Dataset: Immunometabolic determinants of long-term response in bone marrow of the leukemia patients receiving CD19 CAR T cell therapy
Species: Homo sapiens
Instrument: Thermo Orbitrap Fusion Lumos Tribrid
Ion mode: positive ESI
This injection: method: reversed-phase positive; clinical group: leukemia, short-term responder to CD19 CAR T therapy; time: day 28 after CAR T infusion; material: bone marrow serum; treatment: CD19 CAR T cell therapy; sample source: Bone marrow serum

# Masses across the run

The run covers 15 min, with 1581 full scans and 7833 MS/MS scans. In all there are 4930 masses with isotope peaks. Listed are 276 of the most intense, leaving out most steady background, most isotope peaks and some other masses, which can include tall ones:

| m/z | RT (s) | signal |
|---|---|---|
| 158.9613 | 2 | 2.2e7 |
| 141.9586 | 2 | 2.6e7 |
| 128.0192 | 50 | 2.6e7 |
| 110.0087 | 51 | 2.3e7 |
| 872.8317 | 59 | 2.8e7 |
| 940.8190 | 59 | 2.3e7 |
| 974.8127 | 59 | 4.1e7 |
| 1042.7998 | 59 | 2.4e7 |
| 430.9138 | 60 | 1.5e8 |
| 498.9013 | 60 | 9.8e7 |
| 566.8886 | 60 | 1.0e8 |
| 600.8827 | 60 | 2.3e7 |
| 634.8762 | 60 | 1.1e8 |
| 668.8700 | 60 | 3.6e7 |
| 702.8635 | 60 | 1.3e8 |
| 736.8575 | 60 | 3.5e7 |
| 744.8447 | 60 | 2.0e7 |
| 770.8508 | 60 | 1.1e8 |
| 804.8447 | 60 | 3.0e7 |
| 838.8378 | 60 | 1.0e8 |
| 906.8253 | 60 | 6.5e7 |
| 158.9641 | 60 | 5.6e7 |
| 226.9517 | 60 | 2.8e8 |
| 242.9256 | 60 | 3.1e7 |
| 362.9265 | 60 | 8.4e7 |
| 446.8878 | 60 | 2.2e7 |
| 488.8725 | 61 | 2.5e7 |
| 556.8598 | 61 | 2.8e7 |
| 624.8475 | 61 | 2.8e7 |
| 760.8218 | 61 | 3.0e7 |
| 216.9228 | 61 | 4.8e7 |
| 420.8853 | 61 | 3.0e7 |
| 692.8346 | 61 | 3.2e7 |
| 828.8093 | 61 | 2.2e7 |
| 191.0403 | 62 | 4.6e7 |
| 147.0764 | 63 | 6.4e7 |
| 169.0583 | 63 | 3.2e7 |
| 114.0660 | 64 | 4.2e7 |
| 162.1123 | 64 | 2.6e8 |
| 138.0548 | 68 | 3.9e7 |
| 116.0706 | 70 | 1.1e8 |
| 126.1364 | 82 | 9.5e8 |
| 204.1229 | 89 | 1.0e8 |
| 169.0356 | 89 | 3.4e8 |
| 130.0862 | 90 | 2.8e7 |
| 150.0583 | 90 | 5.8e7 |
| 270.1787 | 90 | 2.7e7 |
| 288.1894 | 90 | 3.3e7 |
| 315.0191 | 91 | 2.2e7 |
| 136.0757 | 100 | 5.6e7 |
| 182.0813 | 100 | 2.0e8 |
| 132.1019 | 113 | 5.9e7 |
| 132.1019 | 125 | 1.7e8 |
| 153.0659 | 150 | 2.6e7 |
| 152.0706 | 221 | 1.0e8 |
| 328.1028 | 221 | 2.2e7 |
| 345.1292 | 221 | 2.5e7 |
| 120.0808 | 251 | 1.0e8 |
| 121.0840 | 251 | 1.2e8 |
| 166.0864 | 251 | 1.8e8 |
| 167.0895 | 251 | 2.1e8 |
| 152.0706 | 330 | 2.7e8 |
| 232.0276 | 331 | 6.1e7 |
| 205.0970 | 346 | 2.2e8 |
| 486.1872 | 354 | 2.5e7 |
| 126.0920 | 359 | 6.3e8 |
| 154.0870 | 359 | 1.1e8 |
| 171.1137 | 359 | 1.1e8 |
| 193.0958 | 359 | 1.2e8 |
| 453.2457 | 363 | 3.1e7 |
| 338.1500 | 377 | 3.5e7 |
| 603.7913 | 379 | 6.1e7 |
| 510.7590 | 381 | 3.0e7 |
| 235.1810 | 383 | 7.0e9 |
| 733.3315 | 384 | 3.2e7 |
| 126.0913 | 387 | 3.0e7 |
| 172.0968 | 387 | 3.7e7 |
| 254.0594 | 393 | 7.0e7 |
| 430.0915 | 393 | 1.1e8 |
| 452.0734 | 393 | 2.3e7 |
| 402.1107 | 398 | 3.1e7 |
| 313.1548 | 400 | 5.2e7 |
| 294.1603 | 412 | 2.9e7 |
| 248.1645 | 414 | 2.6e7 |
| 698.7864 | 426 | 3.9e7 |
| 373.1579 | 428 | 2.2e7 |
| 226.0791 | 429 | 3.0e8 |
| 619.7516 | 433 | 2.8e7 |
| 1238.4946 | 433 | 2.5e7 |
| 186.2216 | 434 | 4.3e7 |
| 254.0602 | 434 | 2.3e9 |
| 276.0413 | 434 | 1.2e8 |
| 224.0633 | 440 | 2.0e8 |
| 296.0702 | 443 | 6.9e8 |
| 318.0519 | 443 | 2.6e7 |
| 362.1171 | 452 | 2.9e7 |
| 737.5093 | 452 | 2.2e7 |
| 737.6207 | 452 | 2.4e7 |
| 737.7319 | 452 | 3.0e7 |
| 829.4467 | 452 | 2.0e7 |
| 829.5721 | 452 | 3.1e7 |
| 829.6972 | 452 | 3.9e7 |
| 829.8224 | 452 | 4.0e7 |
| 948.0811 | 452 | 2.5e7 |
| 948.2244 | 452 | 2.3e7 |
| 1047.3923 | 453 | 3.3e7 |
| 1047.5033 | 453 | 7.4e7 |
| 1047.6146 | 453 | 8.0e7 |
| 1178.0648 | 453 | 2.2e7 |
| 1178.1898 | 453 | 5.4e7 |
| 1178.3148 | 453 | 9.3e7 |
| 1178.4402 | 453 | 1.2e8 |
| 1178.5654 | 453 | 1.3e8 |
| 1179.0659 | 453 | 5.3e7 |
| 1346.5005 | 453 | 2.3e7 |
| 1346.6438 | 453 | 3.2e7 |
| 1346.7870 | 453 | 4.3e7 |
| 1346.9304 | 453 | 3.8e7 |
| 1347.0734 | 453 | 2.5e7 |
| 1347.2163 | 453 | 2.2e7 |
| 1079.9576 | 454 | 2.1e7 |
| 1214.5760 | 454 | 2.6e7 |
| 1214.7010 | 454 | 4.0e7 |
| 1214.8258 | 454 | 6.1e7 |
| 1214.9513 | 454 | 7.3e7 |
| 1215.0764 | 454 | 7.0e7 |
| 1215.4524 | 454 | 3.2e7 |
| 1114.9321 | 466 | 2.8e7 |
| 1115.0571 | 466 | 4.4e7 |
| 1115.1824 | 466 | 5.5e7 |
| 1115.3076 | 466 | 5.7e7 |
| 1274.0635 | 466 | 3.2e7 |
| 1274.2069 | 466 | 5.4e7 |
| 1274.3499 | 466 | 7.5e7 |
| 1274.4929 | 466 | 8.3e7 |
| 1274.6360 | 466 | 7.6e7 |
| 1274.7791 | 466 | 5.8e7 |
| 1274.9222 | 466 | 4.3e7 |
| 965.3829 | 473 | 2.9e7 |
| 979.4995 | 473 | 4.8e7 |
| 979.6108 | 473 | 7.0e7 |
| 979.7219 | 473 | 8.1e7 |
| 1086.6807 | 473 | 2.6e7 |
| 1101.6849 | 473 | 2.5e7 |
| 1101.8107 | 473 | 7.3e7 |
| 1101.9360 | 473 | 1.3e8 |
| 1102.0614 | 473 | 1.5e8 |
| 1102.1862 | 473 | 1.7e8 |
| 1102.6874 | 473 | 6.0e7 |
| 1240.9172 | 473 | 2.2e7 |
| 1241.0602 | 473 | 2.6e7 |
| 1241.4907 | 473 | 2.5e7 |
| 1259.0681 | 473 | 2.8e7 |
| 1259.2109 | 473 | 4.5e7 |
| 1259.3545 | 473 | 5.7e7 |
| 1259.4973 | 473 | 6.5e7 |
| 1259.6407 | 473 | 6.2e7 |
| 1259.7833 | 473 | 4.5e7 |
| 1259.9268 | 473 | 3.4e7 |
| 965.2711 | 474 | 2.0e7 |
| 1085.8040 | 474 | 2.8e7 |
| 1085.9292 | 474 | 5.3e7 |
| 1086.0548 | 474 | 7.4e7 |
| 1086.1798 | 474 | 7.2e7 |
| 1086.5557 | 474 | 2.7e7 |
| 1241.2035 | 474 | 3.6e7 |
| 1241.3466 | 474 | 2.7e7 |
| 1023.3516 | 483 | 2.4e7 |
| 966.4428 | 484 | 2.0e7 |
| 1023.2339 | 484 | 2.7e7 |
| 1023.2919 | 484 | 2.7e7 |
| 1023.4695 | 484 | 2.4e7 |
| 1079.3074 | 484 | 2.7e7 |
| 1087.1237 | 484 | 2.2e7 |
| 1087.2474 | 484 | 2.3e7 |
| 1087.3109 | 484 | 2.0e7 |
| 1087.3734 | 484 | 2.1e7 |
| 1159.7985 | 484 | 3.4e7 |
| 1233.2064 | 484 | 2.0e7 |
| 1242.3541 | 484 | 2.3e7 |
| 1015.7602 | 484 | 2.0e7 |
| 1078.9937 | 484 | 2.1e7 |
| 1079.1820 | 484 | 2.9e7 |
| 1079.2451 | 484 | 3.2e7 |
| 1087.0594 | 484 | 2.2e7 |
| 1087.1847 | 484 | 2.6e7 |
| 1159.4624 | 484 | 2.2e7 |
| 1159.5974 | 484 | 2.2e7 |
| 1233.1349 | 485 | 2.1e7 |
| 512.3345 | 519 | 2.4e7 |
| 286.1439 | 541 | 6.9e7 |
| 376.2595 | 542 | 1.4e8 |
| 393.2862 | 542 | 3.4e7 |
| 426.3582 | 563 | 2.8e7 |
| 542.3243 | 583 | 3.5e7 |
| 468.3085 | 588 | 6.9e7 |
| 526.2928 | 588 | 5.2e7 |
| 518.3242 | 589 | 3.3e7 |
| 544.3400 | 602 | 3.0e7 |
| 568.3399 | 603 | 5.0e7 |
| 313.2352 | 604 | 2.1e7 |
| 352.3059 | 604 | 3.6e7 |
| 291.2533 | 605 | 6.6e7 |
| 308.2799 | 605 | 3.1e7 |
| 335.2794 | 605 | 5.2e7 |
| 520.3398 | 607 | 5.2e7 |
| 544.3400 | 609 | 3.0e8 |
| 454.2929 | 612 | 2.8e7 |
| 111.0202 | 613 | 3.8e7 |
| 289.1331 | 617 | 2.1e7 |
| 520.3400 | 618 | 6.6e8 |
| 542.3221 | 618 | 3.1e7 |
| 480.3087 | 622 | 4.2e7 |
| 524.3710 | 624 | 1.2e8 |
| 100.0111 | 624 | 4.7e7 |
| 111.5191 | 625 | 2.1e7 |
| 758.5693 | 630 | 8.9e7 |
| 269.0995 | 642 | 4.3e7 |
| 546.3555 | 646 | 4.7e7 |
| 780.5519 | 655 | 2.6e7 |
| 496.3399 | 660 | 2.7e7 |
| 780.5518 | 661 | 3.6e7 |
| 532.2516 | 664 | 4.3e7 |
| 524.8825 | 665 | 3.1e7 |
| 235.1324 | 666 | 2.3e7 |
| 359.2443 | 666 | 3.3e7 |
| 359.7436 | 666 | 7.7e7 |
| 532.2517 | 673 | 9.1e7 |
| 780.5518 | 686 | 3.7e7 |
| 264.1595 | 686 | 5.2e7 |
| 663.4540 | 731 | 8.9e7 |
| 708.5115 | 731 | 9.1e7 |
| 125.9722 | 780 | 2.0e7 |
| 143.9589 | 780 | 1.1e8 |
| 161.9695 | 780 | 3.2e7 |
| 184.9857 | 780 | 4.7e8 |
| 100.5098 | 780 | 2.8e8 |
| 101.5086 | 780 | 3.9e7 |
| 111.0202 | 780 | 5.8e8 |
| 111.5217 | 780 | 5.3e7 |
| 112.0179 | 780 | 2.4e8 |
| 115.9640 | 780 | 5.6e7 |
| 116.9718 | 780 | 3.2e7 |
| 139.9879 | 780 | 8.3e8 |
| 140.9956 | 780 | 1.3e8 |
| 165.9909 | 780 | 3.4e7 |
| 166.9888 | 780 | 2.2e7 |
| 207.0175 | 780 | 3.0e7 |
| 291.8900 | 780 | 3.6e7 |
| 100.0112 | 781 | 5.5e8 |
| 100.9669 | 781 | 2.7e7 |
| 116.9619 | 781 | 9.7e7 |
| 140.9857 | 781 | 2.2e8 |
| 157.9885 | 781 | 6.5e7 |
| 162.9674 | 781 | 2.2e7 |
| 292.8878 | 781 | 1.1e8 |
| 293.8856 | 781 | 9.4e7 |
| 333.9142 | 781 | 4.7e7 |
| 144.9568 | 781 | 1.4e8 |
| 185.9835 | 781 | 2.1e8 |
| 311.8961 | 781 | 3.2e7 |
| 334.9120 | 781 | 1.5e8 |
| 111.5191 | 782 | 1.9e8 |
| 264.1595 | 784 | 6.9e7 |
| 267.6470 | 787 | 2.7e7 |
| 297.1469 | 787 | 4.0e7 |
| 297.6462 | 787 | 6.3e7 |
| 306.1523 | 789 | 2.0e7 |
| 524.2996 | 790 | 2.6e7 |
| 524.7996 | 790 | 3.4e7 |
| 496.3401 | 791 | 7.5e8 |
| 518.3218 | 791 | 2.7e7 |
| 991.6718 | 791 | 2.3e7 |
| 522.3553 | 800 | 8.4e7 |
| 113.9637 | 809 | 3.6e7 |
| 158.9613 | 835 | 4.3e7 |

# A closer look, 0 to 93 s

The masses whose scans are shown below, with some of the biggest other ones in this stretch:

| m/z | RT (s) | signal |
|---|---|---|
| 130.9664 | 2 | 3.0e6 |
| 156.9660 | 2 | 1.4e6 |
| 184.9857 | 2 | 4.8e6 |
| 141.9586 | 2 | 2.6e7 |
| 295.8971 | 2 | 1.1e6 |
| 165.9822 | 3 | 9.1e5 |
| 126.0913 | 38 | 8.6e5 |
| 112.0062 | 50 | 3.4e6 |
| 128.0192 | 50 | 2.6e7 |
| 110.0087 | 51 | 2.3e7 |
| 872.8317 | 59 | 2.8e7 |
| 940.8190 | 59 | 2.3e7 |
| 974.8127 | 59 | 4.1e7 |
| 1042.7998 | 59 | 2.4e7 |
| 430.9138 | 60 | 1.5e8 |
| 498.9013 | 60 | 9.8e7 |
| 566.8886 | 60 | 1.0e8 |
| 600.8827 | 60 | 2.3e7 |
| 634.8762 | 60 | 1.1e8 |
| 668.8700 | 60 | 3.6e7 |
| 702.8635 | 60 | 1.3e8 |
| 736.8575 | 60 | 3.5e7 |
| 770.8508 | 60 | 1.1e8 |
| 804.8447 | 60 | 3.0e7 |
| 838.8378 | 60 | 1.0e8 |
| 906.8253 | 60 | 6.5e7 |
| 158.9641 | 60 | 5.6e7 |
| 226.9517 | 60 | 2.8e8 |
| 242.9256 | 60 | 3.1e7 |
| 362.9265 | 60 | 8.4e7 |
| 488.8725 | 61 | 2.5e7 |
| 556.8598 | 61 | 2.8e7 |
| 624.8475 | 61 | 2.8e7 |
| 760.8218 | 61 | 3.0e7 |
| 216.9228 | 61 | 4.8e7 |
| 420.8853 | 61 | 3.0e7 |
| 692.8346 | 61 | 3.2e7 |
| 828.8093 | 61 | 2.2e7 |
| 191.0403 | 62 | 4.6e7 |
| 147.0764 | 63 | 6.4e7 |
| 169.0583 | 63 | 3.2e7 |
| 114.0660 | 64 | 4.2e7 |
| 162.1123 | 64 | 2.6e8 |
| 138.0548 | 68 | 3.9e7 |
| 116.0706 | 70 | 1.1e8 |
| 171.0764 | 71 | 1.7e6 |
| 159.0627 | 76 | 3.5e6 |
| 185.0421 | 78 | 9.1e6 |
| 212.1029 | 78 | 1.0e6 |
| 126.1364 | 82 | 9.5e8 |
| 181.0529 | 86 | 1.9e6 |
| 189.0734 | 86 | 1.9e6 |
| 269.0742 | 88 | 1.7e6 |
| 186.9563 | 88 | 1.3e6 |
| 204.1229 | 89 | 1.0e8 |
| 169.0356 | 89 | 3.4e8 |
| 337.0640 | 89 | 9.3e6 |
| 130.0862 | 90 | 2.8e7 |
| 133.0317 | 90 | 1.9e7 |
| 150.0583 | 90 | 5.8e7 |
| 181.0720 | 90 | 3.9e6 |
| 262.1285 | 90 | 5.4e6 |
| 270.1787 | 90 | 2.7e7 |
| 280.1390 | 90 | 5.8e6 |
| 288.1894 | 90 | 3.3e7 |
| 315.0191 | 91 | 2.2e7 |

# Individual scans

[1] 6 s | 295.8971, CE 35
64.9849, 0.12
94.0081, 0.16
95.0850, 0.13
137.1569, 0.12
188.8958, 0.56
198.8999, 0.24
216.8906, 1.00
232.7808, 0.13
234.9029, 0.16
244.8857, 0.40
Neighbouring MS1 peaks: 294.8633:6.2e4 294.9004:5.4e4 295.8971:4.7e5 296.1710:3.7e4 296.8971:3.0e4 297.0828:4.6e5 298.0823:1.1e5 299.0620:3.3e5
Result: Reads as inorganic or metal-containing ion. Confidence 0.80.

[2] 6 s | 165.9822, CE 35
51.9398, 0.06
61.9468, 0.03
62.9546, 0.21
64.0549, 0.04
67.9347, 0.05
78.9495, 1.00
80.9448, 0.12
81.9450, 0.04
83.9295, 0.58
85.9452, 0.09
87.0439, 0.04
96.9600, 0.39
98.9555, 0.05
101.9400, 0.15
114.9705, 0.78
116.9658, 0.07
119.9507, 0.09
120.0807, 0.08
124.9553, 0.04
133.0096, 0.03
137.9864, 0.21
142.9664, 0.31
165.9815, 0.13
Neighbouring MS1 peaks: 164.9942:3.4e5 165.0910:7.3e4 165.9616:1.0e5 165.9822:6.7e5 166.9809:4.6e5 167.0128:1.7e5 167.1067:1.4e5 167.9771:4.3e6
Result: Reads as inorganic or metal-containing ion. Confidence 0.80.

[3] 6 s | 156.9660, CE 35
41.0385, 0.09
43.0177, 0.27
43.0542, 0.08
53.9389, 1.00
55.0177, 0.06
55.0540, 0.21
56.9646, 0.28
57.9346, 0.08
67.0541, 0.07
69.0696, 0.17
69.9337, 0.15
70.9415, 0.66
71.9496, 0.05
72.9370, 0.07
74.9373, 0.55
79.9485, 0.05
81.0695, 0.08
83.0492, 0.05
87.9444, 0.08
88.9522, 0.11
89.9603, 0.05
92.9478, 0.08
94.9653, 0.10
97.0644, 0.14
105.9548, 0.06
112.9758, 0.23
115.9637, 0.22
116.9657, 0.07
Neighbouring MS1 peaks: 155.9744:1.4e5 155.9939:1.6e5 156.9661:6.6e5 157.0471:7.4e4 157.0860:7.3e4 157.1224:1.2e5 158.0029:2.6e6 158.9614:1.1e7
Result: Losses from the precursor: CO2 to 112.9758.

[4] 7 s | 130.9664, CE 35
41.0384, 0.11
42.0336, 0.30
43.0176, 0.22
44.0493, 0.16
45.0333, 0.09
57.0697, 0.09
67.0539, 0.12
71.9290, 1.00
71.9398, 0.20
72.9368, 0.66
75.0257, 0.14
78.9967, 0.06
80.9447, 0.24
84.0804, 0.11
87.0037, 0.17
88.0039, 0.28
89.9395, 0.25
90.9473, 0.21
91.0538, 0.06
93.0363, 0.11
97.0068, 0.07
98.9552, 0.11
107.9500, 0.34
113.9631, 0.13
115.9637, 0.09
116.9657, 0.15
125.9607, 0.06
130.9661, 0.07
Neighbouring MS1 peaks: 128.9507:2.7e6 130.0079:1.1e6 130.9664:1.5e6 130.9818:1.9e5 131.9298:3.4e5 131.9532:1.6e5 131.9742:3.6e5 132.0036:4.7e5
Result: Likely iron adduct ion: FeC2H5NO2+. Confidence 0.97.

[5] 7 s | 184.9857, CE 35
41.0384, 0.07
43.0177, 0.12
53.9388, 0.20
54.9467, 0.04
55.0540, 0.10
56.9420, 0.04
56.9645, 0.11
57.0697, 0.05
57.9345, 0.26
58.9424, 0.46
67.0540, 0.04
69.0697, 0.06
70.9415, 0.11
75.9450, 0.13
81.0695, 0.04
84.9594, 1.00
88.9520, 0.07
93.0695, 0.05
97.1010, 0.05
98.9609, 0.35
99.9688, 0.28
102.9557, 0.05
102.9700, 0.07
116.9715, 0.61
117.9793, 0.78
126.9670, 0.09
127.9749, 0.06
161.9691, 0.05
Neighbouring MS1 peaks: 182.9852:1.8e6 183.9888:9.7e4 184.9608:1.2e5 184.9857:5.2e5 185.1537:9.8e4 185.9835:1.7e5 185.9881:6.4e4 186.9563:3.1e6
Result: Reads as inorganic or metal-containing ion. Confidence 0.65.

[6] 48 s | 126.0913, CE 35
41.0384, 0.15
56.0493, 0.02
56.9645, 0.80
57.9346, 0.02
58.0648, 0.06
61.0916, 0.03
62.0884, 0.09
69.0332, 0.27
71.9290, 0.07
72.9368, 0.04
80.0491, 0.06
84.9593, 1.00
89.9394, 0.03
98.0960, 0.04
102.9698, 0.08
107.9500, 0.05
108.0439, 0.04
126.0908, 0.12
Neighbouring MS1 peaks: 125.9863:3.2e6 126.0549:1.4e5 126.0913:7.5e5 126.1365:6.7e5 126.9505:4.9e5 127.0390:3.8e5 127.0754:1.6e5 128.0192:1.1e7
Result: Composition C7H12NO+; not identified further. Some main peaks are unassigned, so the spectrum may be mixed. The spectrum may be mixed.

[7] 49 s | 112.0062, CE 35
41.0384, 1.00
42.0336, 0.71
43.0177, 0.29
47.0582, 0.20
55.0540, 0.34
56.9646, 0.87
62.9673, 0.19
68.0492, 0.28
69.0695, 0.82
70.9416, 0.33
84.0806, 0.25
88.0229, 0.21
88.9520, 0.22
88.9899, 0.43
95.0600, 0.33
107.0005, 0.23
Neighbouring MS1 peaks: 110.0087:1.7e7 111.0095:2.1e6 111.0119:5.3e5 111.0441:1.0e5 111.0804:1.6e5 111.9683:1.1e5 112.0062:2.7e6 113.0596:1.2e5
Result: Not annotated.

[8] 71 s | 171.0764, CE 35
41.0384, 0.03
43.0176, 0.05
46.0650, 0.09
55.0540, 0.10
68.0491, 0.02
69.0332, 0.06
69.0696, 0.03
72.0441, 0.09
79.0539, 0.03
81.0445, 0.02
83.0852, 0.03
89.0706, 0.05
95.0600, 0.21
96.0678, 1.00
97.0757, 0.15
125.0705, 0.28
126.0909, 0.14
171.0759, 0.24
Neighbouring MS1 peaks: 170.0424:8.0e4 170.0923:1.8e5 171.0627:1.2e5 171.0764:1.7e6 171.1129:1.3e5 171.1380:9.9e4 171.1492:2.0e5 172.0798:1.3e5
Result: [M+H]+ of C7H10N2O3; best candidate, uncertain: 1-methyl-5-imidazolelactic acid, Cn1cncc1CC(O)C(=O)O. Confidence 0.62. Likely class: Azoles.
Candidates for C7H10N2O3 [M+H]+, with the chance of each:
  1-methyl-5-imidazolelactic acid, Cn1cncc1CC(O)C(=O)O (62%)
  2-hydroxy-3-(1-methylimidazol-4-yl)propanoic acid, Cn1cnc(CC(O)C(=O)O)c1 (7%)
  something else (31%)
Annotated peaks:
  43.0176: C2H3O+
  46.0650: C2H8N+
  55.0540: C4H7+
  69.0332: C4H5O+
  72.0441: C3H6NO+ (C4H5NO2 lost)
  89.0706: C3H9N2O+ (C4H2O2 lost)
  95.0600: C5H7N2+ (C2H4O3 lost)
  97.0757: C5H9N2+ (C2H2O3 lost)
  125.0705: C6H9N2O+ (CH2O2 lost)
  171.0759: precursor

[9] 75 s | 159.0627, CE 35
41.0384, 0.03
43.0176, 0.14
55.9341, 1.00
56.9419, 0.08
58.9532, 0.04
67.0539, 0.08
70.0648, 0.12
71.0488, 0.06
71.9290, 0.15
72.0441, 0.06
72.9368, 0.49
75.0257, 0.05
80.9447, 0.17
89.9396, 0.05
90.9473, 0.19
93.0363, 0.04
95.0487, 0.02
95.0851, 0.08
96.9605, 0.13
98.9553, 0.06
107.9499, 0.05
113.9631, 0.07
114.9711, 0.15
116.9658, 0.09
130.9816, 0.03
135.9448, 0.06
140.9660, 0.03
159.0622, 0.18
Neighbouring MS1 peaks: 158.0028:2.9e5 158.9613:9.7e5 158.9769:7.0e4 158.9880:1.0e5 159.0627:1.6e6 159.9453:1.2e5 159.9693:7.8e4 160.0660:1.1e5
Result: No confident match or formula.

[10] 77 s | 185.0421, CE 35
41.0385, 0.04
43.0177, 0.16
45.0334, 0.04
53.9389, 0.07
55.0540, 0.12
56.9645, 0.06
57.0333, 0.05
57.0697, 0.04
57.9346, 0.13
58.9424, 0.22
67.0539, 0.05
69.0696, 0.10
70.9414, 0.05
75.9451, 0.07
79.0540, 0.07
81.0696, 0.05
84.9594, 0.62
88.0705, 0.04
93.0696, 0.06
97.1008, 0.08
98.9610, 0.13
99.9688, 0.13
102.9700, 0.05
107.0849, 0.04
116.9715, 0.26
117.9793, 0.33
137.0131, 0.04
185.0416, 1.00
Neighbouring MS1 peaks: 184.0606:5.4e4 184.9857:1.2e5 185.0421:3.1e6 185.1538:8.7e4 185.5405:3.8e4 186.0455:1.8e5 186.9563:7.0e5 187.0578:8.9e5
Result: Ion formula probably C12H9S+. May be an in-source fragment. Some main peaks are unassigned, so the spectrum may be mixed.

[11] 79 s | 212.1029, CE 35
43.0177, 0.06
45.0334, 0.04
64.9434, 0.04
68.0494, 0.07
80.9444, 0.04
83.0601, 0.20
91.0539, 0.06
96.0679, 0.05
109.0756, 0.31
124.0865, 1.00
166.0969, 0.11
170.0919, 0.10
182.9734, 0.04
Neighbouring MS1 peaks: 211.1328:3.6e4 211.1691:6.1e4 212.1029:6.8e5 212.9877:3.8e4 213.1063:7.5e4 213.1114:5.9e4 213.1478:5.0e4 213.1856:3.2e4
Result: [M+H]+ of C9H13N3O3; best candidate, uncertain: N-Acetyl-1-methyl-histidine, CC(=O)NC(Cc1cn(C)cn1)C(=O)O. Confidence 0.51. Likely class: Carboxylic acids and derivatives.
Candidates for C9H13N3O3 [M+H]+, with the chance of each:
  N-Acetyl-1-methyl-histidine, CC(=O)NC(Cc1cn(C)cn1)C(=O)O (51%)
  N-Acetyl-3-methylhistidine, CC(=O)NC(Cc1cncn1C)C(=O)O (5%)
  something else (44%)
Annotated peaks:
  43.0177: C2H3O+
  45.0334: C2H5O+
  68.0494: C4H6N+
  83.0601: C4H7N2+
  91.0539: C7H7+
  109.0756: C6H9N2+
  124.0865: C6H10N3+ (C3H4O3 lost)
  166.0969: C8H12N3O+ (CH2O2 lost)
  170.0919: C7H12N3O2+ (C2H2O lost)

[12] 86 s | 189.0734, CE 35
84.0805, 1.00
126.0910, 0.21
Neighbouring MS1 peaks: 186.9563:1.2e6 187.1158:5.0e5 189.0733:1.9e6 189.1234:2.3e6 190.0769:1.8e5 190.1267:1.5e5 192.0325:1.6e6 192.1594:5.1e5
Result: Fragments with one fitting formula: 84.0805 C5H10N+. The spectrum may be mixed.

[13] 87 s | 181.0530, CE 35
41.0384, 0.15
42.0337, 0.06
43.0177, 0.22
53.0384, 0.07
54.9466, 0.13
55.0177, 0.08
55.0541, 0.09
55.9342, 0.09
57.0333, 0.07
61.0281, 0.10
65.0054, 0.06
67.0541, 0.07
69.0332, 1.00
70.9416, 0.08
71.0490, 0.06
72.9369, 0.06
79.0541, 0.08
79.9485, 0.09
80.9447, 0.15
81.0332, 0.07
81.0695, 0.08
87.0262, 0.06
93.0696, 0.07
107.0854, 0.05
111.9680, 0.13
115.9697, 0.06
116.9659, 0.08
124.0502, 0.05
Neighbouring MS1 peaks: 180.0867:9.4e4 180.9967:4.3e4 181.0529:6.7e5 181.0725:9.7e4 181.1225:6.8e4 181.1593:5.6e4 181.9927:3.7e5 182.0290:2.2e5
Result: Formula candidates: C6H13O4S+ 0.57. The first would be C6H12O4S as [M+H]+. Assuming C6H13O4S+: fragments: 87.0262 C4H7S+, 81.0695 C6H9+, 81.0332 C5H5O+, 79.0541 C6H7+, 71.0490 C4H7O+, 69.0332 C4H5O+, 67.0541 C5H7+, 65.0054 CH5OS+, 61.0281 C2H5O2+, 57.0333 C3H5O+, 55.0541 C4H7+, 55.0177 C3H3O+, 53.0384 C4H5+, 43.0177 C2H3O+, 41.0384 C3H5+.

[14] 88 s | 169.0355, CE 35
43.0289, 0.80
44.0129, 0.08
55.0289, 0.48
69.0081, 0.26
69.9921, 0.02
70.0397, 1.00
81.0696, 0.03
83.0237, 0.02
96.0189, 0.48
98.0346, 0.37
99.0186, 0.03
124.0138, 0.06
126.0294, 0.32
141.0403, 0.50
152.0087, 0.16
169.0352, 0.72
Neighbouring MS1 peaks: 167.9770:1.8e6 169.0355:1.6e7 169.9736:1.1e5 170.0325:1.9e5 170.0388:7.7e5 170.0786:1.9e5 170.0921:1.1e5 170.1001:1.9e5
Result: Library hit: Uric acid; C5H4N4O3; [M+H]+; c1(O)nc2c(O)nc(O)nc2[nH]1. Class: Organoheterocyclic compounds > Imidazopyrimidines.
Annotated peaks:
  44.0129: CH2NO+
  55.0289: C2H3N2+
  69.0081: C2HN2O+
  69.9921: C2NO2+ (C3H5N3O lost)
  96.0189: C3H2N3O+ (C2H3NO2 lost)
  98.0346: C3H4N3O+ (C2HNO2 lost)
  124.0138: C4H2N3O2+ (CH3NO lost)
  126.0294: C4H4N3O2+ (HNCO lost)
  141.0403: C4H5N4O2+ (CO lost)
  169.0352: precursor

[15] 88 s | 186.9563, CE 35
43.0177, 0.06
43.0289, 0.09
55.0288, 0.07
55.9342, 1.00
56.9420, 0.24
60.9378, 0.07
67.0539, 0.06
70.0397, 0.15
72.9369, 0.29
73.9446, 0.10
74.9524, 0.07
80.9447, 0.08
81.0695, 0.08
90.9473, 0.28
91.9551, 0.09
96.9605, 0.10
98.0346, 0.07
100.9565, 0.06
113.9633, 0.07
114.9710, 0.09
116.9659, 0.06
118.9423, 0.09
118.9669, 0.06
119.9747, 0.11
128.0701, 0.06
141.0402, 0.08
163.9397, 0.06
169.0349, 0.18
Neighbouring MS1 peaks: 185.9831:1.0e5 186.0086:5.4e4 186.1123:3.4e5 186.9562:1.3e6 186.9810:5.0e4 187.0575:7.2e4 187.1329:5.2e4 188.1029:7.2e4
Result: Reads as inorganic or metal-containing ion. Confidence 0.80.

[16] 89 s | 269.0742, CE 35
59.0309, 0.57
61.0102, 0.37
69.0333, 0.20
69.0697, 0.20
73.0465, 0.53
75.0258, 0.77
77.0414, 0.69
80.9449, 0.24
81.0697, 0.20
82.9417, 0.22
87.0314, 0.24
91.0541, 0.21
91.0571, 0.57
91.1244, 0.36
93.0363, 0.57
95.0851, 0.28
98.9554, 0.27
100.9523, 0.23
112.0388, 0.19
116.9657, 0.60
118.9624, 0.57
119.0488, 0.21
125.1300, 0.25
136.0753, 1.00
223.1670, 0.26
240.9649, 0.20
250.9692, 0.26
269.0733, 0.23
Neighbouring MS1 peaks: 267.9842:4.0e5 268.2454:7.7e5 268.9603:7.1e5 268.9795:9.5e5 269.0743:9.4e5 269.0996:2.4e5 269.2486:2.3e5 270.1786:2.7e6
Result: Ion formula probably C9H14N2NaO6+. This ion alone may not settle the call. Some main peaks are unassigned, so the spectrum may be mixed. The spectrum may be mixed.

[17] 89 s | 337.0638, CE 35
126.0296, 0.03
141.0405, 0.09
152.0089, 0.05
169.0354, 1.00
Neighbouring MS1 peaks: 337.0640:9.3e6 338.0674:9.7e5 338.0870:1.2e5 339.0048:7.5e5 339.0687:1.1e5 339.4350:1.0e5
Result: Elutes with scan 14, and the two masses fit one molecule, C5H4N4O3, as [M+H]+ there and [2M+H]+ here. So this ion is probably C10H9N8O6+.
Annotated peaks:
  141.0405: C4H5N4O2+
  169.0354: C5H5N4O3+

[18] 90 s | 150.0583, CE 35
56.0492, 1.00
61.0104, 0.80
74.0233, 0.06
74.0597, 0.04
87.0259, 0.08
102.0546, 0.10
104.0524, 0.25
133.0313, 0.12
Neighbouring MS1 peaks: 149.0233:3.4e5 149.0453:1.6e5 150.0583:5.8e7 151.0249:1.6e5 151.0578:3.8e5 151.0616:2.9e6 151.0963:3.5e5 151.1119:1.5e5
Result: Putatively Methionine (C5H11NO2S, [M+H]+): C(=O)(O)C(N)CCSC. (Organic acids and derivatives > Carboxylic acids and derivatives).
Annotated peaks:
  56.0492: C3H6N+ (C2H6O2S lost)
  61.0104: C2H5S+ (C3H7NO2 lost)
  74.0233: C2H4NO2+ (C3H8S lost)
  74.0597: C3H8NO+ (C2H4OS lost)
  87.0259: C4H7S+ (CH5NO2 lost)
  102.0546: C4H8NO2+ (CH4S lost)
  104.0524: C4H10NS+ (CH2O2 lost)
  133.0313: C5H9O2S+ (NH3 lost)

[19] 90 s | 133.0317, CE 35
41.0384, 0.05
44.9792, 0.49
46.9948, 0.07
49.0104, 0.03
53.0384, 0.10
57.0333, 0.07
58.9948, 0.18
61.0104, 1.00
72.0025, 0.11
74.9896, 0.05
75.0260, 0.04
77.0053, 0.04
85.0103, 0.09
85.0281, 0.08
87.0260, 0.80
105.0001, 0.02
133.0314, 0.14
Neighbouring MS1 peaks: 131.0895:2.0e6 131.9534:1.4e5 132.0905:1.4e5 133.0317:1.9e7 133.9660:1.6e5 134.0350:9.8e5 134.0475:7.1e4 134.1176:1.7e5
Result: Comes out with scan 18, and the two masses fit one molecule, C5H11NO2S, as [M+H]+ there and [M+H-NH3]+ here. So this ion is probably C5H9O2S+.
Annotated peaks:
  41.0384: C3H5+ (C2H4O2S lost)
  44.9792: CHS+ (C4H8O2 lost)
  46.9948: CH3S+ (C4H6O2 lost)
  53.0384: C4H5+ (CH4O2S lost)
  57.0333: C3H5O+ (C2H4OS lost)
  58.9948: C2H3S+ (C3H6O2 lost)
  61.0104: C2H5S+ (C3H4O2 lost)
  74.9896: C2H3OS+ (C3H6O lost)
  75.0260: C3H7S+ (C2H2O2 lost)
  77.0053: C2H5OS+ (C3H4O lost)
  85.0103: C4H5S+ (CH4O2 lost)
  85.0281: C4H5O2+ (CH4S lost)
  87.0260: C4H7S+ (CH2O2 lost)
  133.0314: precursor

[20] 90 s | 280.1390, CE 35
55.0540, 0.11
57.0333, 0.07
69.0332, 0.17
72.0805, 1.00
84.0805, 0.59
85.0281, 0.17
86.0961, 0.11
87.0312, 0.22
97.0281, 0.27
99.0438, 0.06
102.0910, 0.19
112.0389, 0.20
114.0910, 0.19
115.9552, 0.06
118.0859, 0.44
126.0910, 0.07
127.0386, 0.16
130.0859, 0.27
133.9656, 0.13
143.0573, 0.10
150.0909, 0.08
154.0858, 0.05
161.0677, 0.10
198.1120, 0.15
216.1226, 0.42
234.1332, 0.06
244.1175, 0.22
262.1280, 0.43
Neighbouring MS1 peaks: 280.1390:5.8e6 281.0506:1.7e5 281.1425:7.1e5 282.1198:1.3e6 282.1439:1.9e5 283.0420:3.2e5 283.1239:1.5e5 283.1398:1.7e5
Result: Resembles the [M+H]+ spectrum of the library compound (CC(C)(C)C(N)C(=O)OCC(=O)C(O)C(O)C(O)CO, m/z 294.1547); the precursor differs by -CH2. That gives C11H21NO7 ([M+H]+). Treat the relationship as a lead only.
Annotated peaks:
  55.0540: C4H7+
  72.0805: C4H10N+
  84.0805: C5H10N+
  85.0281: C4H5O2+
  86.0961: C5H12N+
  97.0281: C5H5O2+
  102.0910: C5H12NO+
  114.0910: C6H12NO+
  118.0859: C5H12NO2+
  130.0859: C6H12NO2+
  150.0909: C9H12NO+
  154.0858: C8H12NO2+
  198.1120: C10H16NO3+
  216.1226: C10H18NO4+ (CH2O2 + H2O lost)
  234.1332: C10H20NO5+ (CH2O2 lost)
  244.1175: C11H18NO5+ (2 H2O lost)
  262.1280: C11H20NO6+ (H2O lost)

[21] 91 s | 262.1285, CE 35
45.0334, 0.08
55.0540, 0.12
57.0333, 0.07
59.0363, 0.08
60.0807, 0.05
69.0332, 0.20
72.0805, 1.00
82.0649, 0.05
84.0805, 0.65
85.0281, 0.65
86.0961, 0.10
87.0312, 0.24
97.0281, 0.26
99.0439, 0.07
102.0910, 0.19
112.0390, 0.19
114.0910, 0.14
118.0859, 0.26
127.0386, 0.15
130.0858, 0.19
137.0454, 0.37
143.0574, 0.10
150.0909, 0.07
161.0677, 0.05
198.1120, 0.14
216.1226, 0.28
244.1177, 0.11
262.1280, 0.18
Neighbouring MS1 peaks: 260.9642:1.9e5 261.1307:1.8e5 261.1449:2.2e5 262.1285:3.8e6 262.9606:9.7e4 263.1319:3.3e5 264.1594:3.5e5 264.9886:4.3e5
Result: Comes out with scan 20, and the two masses fit one molecule, C11H21NO7, as [M+H]+ there and [M+H-H2O]+ here. From this scan alone: Lipid: CAR 4:1;O2 (C11H19NO6, [M+H]+).
Annotated peaks:
  45.0334: C2H5O+
  55.0540: C4H7+
  57.0333: C3H5O+
  60.0807: C3H10N+
  69.0332: C4H5O+
  72.0805: C4H10N+
  82.0649: C5H8N+
  84.0805: C5H10N+
  85.0281: C4H5O2+
  86.0961: C5H12N+
  97.0281: C5H5O2+
  99.0439: C5H7O2+
  102.0910: C5H12NO+
  112.0390: C5H6NO2+
  114.0910: C6H12NO+
  118.0859: C5H12NO2+
  127.0386: C6H7O3+
  130.0858: C6H12NO2+
  150.0909: C9H12NO+
  198.1120: C10H16NO3+ (CH2O2 + H2O lost)
  216.1226: C10H18NO4+ (CH2O2 lost)
  244.1177: C11H18NO5+ (H2O lost)
  262.1280: precursor

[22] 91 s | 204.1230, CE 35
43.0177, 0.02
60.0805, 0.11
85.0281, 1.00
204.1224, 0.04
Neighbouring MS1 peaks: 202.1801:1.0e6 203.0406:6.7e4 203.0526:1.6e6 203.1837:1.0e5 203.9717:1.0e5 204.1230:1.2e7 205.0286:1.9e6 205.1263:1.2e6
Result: Composition C9H18NO4+; not identified further. Confidence 1.00. Likely class: Carboxylic acids and derivatives.
Annotated peaks:
  60.0805: C3H10N+
  85.0281: C4H5O2+
  204.1224: precursor

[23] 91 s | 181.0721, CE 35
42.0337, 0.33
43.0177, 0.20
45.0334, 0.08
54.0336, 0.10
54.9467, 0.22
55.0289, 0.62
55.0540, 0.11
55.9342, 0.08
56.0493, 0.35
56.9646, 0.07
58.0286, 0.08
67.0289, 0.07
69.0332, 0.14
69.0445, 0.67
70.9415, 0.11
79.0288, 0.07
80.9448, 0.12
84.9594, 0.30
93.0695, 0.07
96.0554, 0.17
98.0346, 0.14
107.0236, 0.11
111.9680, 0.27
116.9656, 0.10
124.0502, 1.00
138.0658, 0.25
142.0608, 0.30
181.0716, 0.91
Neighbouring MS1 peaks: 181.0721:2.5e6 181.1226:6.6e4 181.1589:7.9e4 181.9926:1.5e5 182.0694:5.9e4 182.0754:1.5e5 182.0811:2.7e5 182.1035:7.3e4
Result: Ion C7H9N4O2+, likely [M+H]+ of C7H8N4O2; structure open. Confidence 0.97. Likely class: Imidazopyrimidines.
Candidates for C7H8N4O2 [M+H]+, with the chance of each:
  1-methyl-8-methylidene-7,9-dihydro-3H-purine-2,6-dione, C=C1Nc2[nH]c(=O)n(C)c(=O)c2N1 (20%)
  Paraxanthine, Cn1c(O)nc2ncn(C)c2c1=O (16%)
  Theophylline, Cn1c(=O)c2[nH]cnc2n(C)c1=O (9%)
  1,7-dimethyl-9H-purine-6,8-dione, Cn1cnc2[nH]c(=O)n(C)c2c1=O (8%)
  3,6-dimethyl-7,9-dihydropurine-2,8-dione, Cc1nc(=O)n(C)c2[nH]c(=O)[nH]c12 (6%)
  something else (41%)
Annotated peaks:
  42.0337: C2H4N+
  43.0177: C2H3O+
  45.0334: C2H5O+
  54.0336: C3H4N+
  55.0289: C2H3N2+
  55.0540: C4H7+
  56.0493: C3H6N+
  58.0286: C2H4NO+
  67.0289: C3H3N2+
  69.0332: C4H5O+
  69.0445: C3H5N2+
  79.0288: C4H3N2+
  96.0554: C4H6N3+ (C3H3NO2 lost)
  98.0346: C3H4N3O+ (C4H5NO lost)
  107.0236: C5H3N2O+ (C2H6N2O lost)
  124.0502: C5H6N3O+ (C2H3NO lost)
  138.0658: C6H8N3O+ (HNCO lost)
  142.0608: C5H8N3O2+ (C2HN lost)
  181.0716: precursor

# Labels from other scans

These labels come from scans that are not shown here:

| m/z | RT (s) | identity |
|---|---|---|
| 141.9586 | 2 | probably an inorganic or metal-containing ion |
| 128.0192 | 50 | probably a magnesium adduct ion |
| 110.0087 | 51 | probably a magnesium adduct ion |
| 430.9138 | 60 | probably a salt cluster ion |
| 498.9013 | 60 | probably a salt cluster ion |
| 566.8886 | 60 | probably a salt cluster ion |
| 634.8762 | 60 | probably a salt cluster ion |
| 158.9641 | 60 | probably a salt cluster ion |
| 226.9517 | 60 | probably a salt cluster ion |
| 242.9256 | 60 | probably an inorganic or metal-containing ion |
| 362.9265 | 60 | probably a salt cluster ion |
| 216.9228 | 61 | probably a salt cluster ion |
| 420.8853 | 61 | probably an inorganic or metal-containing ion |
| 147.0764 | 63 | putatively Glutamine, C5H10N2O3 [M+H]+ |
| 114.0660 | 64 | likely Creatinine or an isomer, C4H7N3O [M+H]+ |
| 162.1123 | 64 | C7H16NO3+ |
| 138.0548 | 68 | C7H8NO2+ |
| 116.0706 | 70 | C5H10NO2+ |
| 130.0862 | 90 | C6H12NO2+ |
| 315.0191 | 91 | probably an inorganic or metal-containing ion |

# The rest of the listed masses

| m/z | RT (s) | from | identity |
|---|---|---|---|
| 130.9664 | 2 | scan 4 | probably an iron adduct ion |
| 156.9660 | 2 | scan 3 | no label |
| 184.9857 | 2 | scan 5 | probably an inorganic or metal-containing ion |
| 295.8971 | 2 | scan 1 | probably an inorganic or metal-containing ion |
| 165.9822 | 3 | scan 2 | probably an inorganic or metal-containing ion |
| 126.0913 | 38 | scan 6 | probably C7H12NO+ (the spectrum may be mixed) |
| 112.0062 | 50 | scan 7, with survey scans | probably an isotope peak of 110.0087 |
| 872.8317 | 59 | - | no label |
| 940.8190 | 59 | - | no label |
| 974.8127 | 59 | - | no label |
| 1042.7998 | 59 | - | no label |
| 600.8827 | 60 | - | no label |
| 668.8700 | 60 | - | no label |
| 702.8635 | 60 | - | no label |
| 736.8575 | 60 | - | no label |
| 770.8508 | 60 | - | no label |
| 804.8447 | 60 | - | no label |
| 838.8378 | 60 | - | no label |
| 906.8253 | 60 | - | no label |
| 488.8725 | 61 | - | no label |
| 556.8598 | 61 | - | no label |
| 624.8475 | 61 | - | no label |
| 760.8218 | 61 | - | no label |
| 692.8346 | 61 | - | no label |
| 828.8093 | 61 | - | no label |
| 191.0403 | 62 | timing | probably [M+2Na-H]+ of the molecule that gives 147.0764 (putatively Glutamine) |
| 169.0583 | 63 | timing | probably [M+Na]+ of the molecule that gives 147.0764 (putatively Glutamine) |
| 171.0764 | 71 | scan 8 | tentatively 1-methyl-5-imidazolelactic acid, C7H10N2O3 [M+H]+ |
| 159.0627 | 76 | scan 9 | no label |
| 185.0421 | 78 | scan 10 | tentatively C12H9S+ (the spectrum may be mixed) |
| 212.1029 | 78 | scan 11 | tentatively N-Acetyl-1-methyl-histidine, C9H13N3O3 [M+H]+ |
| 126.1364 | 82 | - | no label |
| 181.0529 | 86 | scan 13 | no label |
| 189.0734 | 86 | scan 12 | no label |
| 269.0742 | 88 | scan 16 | tentatively C9H14N2NaO6+ (the spectrum may be mixed) |
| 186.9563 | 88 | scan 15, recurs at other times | probably an inorganic or metal-containing ion (perhaps background, or a peak's tail) |
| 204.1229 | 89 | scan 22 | C9H18NO4+ |
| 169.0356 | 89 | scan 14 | putatively Uric acid, C5H4N4O3 [M+H]+ |
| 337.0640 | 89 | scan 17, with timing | probably [2M+H]+ of the molecule that gives 169.0356 (putatively Uric acid) |
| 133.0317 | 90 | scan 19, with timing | probably [M+H-NH3]+ of the molecule that gives 150.0583 (putatively Methionine) |
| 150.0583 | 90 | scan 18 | putatively Methionine, C5H11NO2S [M+H]+ |
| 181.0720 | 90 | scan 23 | probably C7H8N4O2 [M+H]+ |
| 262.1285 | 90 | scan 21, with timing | CAR 4:1;O2, C11H19NO6 [M+H]+, though it may just be [M+H-H2O]+ of the molecule that gives 280.1390 (C11H21NO7) |
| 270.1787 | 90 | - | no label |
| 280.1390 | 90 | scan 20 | probably C11H21NO7 [M+H]+ |
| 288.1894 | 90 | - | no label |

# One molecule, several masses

- At 63 s, 3 masses probably come from one molecule, putatively Glutamine (C5H10N2O3): 147.0764 [M+H]+, 169.0583 [M+Na]+ and 191.0403 [M+2Na-H]+.
- At 89 s, 2 masses probably come from one molecule, putatively Uric acid (C5H4N4O3): 169.0356 [M+H]+ and 337.0640 [2M+H]+.
- At 90 s, 2 masses probably come from one molecule, putatively Methionine (C5H11NO2S): 150.0583 [M+H]+ and 133.0317 [M+H-NH3]+.